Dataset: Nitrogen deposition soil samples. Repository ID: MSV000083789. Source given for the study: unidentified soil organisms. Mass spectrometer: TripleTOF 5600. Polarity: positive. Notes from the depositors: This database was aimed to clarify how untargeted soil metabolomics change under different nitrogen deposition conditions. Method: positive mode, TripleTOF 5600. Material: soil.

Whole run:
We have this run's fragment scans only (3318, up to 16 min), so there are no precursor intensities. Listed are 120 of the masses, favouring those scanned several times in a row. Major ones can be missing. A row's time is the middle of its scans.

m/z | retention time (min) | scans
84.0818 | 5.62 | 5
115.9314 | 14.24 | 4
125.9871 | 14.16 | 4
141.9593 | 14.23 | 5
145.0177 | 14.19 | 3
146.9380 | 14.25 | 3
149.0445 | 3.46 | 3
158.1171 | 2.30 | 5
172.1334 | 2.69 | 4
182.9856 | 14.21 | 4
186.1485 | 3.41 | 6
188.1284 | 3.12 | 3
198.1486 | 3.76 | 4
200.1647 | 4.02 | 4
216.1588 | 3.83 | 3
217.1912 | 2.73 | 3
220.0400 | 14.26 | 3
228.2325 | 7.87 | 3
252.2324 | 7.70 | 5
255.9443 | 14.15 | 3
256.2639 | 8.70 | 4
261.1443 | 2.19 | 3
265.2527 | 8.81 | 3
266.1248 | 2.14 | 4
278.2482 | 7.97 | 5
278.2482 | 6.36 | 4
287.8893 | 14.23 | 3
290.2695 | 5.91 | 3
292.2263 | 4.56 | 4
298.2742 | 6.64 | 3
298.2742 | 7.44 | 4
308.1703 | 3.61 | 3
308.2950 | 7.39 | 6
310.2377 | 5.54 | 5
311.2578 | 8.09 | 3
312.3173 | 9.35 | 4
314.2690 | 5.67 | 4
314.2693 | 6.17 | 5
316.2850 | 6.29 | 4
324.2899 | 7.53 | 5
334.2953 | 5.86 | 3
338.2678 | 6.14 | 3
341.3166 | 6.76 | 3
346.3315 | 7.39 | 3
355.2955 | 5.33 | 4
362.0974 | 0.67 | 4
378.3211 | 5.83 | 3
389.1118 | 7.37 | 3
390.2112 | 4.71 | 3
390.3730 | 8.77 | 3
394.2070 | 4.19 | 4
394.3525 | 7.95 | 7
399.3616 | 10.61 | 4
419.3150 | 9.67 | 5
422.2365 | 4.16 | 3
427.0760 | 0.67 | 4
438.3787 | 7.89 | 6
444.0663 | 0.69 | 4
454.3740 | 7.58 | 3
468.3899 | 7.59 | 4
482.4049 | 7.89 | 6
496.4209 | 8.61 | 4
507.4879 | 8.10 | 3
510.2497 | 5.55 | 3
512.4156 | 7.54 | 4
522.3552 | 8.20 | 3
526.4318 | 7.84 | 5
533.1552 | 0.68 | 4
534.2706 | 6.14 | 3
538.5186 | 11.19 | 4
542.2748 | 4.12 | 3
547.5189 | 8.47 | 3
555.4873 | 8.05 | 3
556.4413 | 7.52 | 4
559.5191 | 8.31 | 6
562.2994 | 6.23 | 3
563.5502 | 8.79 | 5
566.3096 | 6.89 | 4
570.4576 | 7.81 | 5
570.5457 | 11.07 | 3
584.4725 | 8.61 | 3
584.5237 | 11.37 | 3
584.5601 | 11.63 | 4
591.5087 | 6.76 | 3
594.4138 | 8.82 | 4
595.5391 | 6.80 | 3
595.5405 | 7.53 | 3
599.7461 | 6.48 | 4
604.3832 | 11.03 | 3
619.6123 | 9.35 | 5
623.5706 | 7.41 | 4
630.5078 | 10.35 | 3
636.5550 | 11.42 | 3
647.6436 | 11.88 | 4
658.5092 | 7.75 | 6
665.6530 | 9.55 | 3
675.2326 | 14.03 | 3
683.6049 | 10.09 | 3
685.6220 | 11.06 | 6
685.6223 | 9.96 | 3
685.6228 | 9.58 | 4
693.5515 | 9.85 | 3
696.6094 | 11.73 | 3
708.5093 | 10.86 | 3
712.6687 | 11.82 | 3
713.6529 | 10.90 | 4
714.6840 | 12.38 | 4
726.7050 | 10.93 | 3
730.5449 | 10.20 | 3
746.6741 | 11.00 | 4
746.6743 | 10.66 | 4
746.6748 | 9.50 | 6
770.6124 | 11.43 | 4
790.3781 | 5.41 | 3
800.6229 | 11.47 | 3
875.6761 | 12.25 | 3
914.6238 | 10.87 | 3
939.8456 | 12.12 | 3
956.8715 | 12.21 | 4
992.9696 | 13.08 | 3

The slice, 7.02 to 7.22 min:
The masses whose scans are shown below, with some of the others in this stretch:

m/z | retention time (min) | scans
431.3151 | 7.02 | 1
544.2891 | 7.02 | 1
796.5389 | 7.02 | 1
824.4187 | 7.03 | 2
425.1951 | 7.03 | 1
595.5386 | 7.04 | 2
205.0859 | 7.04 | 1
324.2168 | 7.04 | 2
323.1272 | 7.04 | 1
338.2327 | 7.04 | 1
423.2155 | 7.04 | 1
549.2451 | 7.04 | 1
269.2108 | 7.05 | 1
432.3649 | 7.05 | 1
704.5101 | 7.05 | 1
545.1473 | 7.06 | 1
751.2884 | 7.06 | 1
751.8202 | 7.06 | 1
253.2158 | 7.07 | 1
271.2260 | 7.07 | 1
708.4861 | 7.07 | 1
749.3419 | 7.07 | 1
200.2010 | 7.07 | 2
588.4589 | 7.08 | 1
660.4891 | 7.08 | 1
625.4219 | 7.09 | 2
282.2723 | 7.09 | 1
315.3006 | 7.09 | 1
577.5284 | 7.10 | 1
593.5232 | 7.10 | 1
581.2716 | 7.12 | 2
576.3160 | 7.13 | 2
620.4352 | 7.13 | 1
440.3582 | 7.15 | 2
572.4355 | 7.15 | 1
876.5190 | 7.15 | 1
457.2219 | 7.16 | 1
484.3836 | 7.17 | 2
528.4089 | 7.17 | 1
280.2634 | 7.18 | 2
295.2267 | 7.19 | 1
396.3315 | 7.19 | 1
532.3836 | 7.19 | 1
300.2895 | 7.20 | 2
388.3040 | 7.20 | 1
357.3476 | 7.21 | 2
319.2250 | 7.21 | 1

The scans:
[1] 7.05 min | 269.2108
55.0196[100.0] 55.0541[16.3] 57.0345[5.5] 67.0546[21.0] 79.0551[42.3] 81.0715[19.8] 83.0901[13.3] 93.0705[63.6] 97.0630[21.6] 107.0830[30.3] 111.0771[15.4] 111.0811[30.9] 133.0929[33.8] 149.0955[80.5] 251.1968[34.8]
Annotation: Ion formula probably C16H29O3+. Much of the strong signal is not assigned to this ion.

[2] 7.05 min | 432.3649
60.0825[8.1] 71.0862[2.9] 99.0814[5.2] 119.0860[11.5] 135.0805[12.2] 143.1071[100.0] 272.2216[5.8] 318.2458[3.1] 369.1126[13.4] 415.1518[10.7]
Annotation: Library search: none. Tentative formulas, best first: C24H50NO5+ 0.28. Fragments with one fitting formula: 119.0860 C9H11+.

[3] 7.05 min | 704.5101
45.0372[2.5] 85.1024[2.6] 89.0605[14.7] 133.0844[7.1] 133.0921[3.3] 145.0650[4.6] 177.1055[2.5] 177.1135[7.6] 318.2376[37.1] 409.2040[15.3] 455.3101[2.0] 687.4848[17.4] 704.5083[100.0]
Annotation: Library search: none. Formula: undetermined. Neutral losses: NH3 to 687.4848. Fragments with one fitting formula: 89.0605 C4H9O2+, 85.1024 C6H13+.

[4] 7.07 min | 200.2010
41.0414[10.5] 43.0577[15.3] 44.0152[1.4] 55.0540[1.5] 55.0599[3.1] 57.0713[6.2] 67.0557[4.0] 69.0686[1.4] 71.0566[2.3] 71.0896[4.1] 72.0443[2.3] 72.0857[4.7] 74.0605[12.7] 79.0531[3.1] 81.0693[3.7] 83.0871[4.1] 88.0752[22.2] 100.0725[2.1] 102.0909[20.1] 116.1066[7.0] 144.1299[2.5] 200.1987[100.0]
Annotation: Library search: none. Formula: undetermined. Fragments with one fitting formula: 88.0752 C4H10NO+, 83.0871 C6H11+, 74.0605 C3H8NO+, 72.0443 C3H6NO+, 69.0686 C5H9+, 57.0713 C4H9+, 55.0540 C4H7+.

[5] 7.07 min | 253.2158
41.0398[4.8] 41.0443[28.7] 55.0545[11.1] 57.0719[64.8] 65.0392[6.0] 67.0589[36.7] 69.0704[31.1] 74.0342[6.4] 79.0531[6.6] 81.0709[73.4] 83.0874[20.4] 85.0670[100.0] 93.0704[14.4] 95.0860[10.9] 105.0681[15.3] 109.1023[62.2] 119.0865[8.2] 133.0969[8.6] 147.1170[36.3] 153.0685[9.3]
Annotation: Ion formula probably C16H29O2+. Much of the strong signal is not assigned to this ion.

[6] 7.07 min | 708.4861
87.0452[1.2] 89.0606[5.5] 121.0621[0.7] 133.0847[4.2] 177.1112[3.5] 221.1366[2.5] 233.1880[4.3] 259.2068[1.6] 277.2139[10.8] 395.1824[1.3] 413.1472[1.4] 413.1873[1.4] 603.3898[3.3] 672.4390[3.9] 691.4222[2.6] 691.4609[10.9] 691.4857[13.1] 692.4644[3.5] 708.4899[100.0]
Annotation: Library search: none. Formula: undetermined. Neutral losses: NH3 to 691.4609. Fragments with one fitting formula: 89.0606 C4H9O2+, 87.0452 C4H7O2+.

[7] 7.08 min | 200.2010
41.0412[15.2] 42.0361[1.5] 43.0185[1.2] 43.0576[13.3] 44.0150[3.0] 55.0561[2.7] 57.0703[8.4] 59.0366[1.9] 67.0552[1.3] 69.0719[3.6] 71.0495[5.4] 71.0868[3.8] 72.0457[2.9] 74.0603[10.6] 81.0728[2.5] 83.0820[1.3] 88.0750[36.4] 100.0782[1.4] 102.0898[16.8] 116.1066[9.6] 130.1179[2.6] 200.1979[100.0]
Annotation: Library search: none. Formula: undetermined. Fragments with one fitting formula: 88.0750 C4H10NO+, 74.0603 C3H8NO+, 72.0457 C3H6NO+, 71.0868 C5H11+, 57.0703 C4H9+.

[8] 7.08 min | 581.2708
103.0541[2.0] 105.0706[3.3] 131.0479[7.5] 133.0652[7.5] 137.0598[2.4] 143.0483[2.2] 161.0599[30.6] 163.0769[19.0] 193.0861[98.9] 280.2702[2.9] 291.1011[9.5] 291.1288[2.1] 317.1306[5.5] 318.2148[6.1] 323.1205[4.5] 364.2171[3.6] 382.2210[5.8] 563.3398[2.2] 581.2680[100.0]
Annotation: [M+Na]+ of C31H42O9; best candidate, uncertain: COc1cc(C(OC)C(COC(=O)CC(C)C)Oc2ccc(C=CCOC(=O)CC(C)C)cc2OC)ccc1O. Confidence 0.52. Likely class: Phenols.
Peak assignments:
- 133.0652: C9H9O+
- 161.0599: C10H9O2+
- 163.0769: C10H11O2+
- 193.0861: C11H13O3+
- 581.2680: C31H42NaO9+ precursor
Ranked candidates for C31H42O9 [M+Na]+:
- COc1cc(C(OC)C(COC(=O)CC(C)C)Oc2ccc(C=CCOC(=O)CC(C)C)cc2OC)ccc1O: 0.52
- none of these: 0.48

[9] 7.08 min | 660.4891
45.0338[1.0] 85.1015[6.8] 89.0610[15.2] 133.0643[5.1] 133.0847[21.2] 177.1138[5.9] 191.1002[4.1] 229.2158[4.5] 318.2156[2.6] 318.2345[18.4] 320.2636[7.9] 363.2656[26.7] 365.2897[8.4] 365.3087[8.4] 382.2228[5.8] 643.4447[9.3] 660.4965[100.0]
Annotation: Ion formula probably C32H70NO12+. Confidence 0.53.
Peak assignments:
- 85.1015: C6H13+
- 89.0610: C4H9O2+
- 133.0643: C9H9O+
- 133.0847: C6H13O3+
- 177.1138: C8H17O4+
- 229.2158: C14H29O2+
- 363.2656: C26H35O+
- 365.2897: C19H41O6+
- 660.4965: C32H70NO12+ precursor
Ranked candidates for C32H66O12 [M+NH4]+:
- CCCCCCCCCCOCCOCCOCCOCCOCCOCCOCCOCCOCCOCCOCCO: 0.17
- none of these: 0.83

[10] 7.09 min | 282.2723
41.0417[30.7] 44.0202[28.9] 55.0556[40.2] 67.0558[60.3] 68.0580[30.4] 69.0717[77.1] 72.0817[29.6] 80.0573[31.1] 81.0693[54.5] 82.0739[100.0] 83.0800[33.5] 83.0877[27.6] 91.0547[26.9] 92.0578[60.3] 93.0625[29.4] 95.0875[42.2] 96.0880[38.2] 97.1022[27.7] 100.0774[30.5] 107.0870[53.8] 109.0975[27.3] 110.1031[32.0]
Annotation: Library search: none. Formula: undetermined. Fragments with one fitting formula: 72.0817 C4H10N+, 67.0558 C5H7+, 55.0556 C4H7+.

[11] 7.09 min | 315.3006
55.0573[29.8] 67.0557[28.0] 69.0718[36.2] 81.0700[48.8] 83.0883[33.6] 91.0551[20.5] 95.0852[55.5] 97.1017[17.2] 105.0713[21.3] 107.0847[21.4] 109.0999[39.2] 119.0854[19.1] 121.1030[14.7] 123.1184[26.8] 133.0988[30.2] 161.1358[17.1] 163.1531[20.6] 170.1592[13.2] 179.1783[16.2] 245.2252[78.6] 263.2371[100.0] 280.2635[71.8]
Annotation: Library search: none. Formula: undetermined. Neutral losses: H2O + NH3 to 280.2635. Fragments with one fitting formula: 97.1017 C7H13+, 91.0551 C7H7+, 81.0700 C6H9+, 67.0557 C5H7+.

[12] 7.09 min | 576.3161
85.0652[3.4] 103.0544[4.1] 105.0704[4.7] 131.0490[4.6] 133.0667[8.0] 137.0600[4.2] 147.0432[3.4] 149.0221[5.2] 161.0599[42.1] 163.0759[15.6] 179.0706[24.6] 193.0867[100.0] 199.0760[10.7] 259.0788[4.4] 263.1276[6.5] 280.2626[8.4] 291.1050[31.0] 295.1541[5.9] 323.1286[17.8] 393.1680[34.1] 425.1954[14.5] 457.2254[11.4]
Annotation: Comes out with scan 8, and the two masses fit one molecule, C31H42O9, as [M+Na]+ there and [M+NH4]+ here. That would make the ion C31H46NO9+.
Peak assignments:
- 103.0544: C8H7+
- 105.0704: C8H9+
- 131.0490: C9H7O+
- 137.0600: C8H9O2+
- 149.0221: C8H5O3+
- 161.0599: C10H9O2+
- 163.0759: C10H11O2+
- 179.0706: C10H11O3+
- 193.0867: C11H13O3+
- 199.0760: C13H11O2+
- 263.1276: C15H19O4+
- 280.2626: C18H34NO+
- 295.1541: C16H23O5+

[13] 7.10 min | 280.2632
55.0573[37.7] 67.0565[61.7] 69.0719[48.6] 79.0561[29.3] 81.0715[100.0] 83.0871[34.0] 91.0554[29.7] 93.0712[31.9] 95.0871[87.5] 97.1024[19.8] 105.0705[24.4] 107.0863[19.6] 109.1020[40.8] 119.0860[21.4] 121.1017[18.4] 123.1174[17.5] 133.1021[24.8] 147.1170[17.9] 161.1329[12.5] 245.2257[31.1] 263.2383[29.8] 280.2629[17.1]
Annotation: Ion formula C18H34NO+; adduct and structure open. Confidence 1.00. Likely class: Fatty Acyls.
Peak assignments:
- 81.0715: C6H9+
- 83.0871: C6H11+
- 91.0554: C7H7+
- 93.0712: C7H9+
- 95.0871: C7H11+
- 97.1024: C7H13+
- 105.0705: C8H9+
- 107.0863: C8H11+
- 109.1020: C8H13+
- 119.0860: C9H11+
- 121.1017: C9H13+
- 123.1174: C9H15+
- 133.1021: C10H13+
- 147.1170: C11H15+
- 245.2257: C18H29+ (loss of H2O + NH3)
- 263.2383: C18H31O+ (loss of NH3)
- 280.2629: C18H34NO+ precursor

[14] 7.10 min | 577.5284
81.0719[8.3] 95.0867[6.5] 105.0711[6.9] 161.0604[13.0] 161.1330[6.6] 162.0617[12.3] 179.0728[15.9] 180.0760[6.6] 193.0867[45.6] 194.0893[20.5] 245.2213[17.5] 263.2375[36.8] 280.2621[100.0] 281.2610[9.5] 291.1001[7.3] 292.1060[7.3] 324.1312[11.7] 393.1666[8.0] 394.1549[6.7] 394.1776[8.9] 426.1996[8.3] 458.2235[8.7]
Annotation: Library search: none. Tentative formulas, best first: C36H69N2O3+ 0.22. Fragments with one fitting formula: 161.1330 C12H17+, 95.0867 C7H11+.

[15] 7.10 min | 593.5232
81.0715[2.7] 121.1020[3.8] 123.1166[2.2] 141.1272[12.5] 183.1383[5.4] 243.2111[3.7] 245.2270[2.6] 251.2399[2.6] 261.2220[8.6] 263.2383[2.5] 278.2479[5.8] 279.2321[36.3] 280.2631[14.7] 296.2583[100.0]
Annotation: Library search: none. Tentative formulas, best first: C36H69N2O4+ 0.30.

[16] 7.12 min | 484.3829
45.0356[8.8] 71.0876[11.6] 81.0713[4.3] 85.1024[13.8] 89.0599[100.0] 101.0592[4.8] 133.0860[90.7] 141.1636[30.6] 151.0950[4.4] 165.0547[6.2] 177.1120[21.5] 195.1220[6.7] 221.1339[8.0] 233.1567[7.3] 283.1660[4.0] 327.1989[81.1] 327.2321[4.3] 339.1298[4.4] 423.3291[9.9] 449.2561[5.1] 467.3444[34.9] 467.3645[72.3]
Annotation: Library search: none. Formula: undetermined. Fragments with one fitting formula: 141.1636 C10H21+, 89.0599 C4H9O2+, 85.1024 C6H13+.

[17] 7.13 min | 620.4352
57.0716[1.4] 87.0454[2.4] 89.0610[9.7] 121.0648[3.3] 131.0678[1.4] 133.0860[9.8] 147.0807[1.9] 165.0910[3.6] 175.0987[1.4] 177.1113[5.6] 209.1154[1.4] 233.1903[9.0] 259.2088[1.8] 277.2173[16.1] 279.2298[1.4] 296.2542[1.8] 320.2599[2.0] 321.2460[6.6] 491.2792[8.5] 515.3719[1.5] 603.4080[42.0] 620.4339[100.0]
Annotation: Tentatively Igepal CA, CC(C)(C)CC(C)(C)c1ccc(OCCOCCOCCOCCOCCOCCOCCOCCOCCO)cc1 or a related isomer (C32H58O10, [M+NH4]+). Confidence 0.52. Likely class: Benzene and substituted derivatives.
Peak assignments:
- 87.0454: C4H7O2+
- 89.0610: C4H9O2+
- 121.0648: C8H9O+
- 133.0860: C6H13O3+
- 147.0807: C10H11O+
- 165.0910: C10H13O2+
- 177.1113: C8H17O4+
- 233.1903: C16H25O+
- 277.2173: C18H29O2+
- 320.2599: C20H34NO2+
- 603.4080: C32H59O10+ (loss of NH3)
- 620.4339: C32H62NO10+ precursor
Ranked candidates for C32H58O10 [M+NH4]+:
- Igepal CA, CC(C)(C)CC(C)(C)c1ccc(OCCOCCOCCOCCOCCOCCOCCOCCOCCO)cc1: 0.41
- CCCCCCCCc1ccc(OCCOCCOCCOCCOCCOCCOCCOCCOCCO)cc1: 0.08
- none of these: 0.51

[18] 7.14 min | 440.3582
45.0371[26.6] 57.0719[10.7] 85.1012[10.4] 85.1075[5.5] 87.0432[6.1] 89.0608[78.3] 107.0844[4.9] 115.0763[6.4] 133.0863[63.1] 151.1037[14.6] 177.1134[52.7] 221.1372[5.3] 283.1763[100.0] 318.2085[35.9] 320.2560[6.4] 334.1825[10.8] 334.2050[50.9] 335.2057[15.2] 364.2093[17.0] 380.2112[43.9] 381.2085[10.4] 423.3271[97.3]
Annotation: Ion formula probably C22H50NO7+. This scan alone may not settle the call.

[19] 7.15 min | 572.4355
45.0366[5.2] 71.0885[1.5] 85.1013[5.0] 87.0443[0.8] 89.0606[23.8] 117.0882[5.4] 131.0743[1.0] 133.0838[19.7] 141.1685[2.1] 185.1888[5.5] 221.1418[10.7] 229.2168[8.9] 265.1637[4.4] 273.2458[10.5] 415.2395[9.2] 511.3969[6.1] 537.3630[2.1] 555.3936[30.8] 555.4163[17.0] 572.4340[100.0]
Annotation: Ion formula probably C28H62NO10+. This scan alone may not settle the call. Confidence 0.67.
Peak assignments:
- 85.1013: C6H13+
- 89.0606: C4H9O2+
- 185.1888: C12H25O+
- 229.2168: C14H29O2+
- 265.1637: C12H25O6+
- 555.4163: C28H59O10+ (loss of NH3)
- 572.4340: C28H62NO10+ precursor

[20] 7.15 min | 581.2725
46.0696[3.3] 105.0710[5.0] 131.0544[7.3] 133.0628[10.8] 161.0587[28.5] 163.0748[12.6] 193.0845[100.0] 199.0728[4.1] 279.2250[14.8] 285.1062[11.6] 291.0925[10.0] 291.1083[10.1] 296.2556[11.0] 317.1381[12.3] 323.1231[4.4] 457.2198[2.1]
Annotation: [M+Na]+ of C31H42O9; best candidate, uncertain: COc1cc(C(OC)C(COC(=O)CC(C)C)Oc2ccc(C=CCOC(=O)CC(C)C)cc2OC)ccc1O. Confidence 0.51. Likely class: Phenols.
Peak assignments:
- 105.0710: C8H9+
- 133.0628: C7H10NaO+
- 199.0728: C11H12NaO2+
- 323.1231: C18H20NaO4+
Ranked candidates for C31H42O9 [M+Na]+:
- COc1cc(C(OC)C(COC(=O)CC(C)C)Oc2ccc(C=CCOC(=O)CC(C)C)cc2OC)ccc1O: 0.51
- none of these: 0.49

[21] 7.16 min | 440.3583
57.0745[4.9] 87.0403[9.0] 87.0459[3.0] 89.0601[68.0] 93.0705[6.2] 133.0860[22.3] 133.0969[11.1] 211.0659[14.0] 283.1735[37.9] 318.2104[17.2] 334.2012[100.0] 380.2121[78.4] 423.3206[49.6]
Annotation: Ion formula probably C22H50NO7+. Much of the strong signal is not assigned to this ion.

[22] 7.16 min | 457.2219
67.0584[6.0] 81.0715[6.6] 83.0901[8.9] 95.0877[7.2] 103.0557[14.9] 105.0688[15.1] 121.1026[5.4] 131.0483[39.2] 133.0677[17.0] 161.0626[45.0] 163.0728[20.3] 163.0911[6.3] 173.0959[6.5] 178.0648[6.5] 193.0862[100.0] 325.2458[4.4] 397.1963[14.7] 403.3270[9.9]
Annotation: Ion formula probably C26H33O7+. This scan alone may not settle the call. Confidence 0.74.
Peak assignments:
- 81.0715: C6H9+
- 103.0557: C8H7+
- 105.0688: C8H9+
- 121.1026: C9H13+
- 131.0483: C9H7O+
- 173.0959: C12H13O+
- 193.0862: C11H13O3+

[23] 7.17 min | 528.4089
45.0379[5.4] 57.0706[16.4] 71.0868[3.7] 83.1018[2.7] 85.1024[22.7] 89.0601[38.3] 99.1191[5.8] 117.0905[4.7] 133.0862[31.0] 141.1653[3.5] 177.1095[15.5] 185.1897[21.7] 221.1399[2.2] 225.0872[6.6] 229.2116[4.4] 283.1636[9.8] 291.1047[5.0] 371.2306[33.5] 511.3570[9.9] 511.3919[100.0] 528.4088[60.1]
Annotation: Ion formula C26H58NO9+; adduct and structure open. Confidence 0.98. Likely class: Organooxygen compounds.
Peak assignments:
- 57.0706: C4H9+
- 85.1024: C6H13+
- 89.0601: C4H9O2+
- 117.0905: C6H13O2+
- 133.0862: C6H13O3+
- 185.1897: C12H25O+
- 371.2306: C16H35O9+
- 528.4088: C26H58NO9+ precursor

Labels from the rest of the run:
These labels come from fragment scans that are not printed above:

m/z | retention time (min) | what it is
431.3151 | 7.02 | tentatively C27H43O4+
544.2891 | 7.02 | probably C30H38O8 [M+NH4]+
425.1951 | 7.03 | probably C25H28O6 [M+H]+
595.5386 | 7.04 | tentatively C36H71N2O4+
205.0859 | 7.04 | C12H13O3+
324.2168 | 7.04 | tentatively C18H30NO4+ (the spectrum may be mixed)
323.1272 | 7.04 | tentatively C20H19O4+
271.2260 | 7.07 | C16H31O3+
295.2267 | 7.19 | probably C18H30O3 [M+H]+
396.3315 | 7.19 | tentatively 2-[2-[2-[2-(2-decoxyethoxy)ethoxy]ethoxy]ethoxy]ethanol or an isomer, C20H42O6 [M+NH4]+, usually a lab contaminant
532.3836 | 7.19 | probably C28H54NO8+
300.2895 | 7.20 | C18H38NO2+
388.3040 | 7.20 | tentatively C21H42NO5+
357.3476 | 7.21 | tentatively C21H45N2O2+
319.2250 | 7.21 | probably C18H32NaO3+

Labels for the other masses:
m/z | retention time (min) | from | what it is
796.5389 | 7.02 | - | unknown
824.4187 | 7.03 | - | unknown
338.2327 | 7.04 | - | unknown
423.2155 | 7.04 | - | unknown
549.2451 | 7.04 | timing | probably [M+Na]+ of the molecule that gives 544.2891 (C30H38O8)
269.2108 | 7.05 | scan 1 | tentatively C16H29O3+ (the spectrum may be mixed)
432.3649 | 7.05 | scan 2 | unknown
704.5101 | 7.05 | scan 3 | unknown
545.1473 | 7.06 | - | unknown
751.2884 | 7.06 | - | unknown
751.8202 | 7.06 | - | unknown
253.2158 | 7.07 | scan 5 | tentatively C16H29O2+ (the spectrum may be mixed)
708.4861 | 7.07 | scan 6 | unknown
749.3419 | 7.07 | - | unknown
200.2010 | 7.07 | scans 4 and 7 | unknown
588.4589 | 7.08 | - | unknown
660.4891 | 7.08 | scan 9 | tentatively C32H70NO12+
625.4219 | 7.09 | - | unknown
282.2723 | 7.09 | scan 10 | unknown
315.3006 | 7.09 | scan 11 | unknown
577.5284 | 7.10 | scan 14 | unknown
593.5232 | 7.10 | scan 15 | unknown
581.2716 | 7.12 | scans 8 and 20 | tentatively COc1cc(C(OC)C(COC(=O)CC(C)C)Oc2ccc(C=CCOC(=O)CC(C)C)cc2OC)ccc1O, C31H42O9 [M+Na]+
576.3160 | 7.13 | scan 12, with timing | probably [M+NH4]+ of the molecule that gives 581.2716 (C31H42O9)
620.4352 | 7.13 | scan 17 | tentatively Igepal CA or an isomer, C32H58O10 [M+NH4]+, usually a lab contaminant
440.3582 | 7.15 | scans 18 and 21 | tentatively C22H50NO7+
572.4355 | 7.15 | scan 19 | tentatively C28H62NO10+
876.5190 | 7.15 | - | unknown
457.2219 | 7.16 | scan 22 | tentatively C26H33O7+
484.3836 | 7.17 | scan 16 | unknown
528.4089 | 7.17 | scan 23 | C26H58NO9+
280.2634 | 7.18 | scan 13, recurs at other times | C18H34NO+ (perhaps background, or a peak's tail)

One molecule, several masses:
- At 7.02 min, 2 masses probably come from one molecule, C30H38O8: 544.2891 [M+NH4]+ and 549.2451 [M+Na]+.
- At 7.12 min, 2 masses probably come from one molecule, tentatively COc1cc(C(OC)C(COC(=O)CC(C)C)Oc2ccc(C=CCOC(=O)CC(C)C)cc2OC)ccc1O (C31H42O9): 581.2716 [M+Na]+ and 576.3160 [M+NH4]+.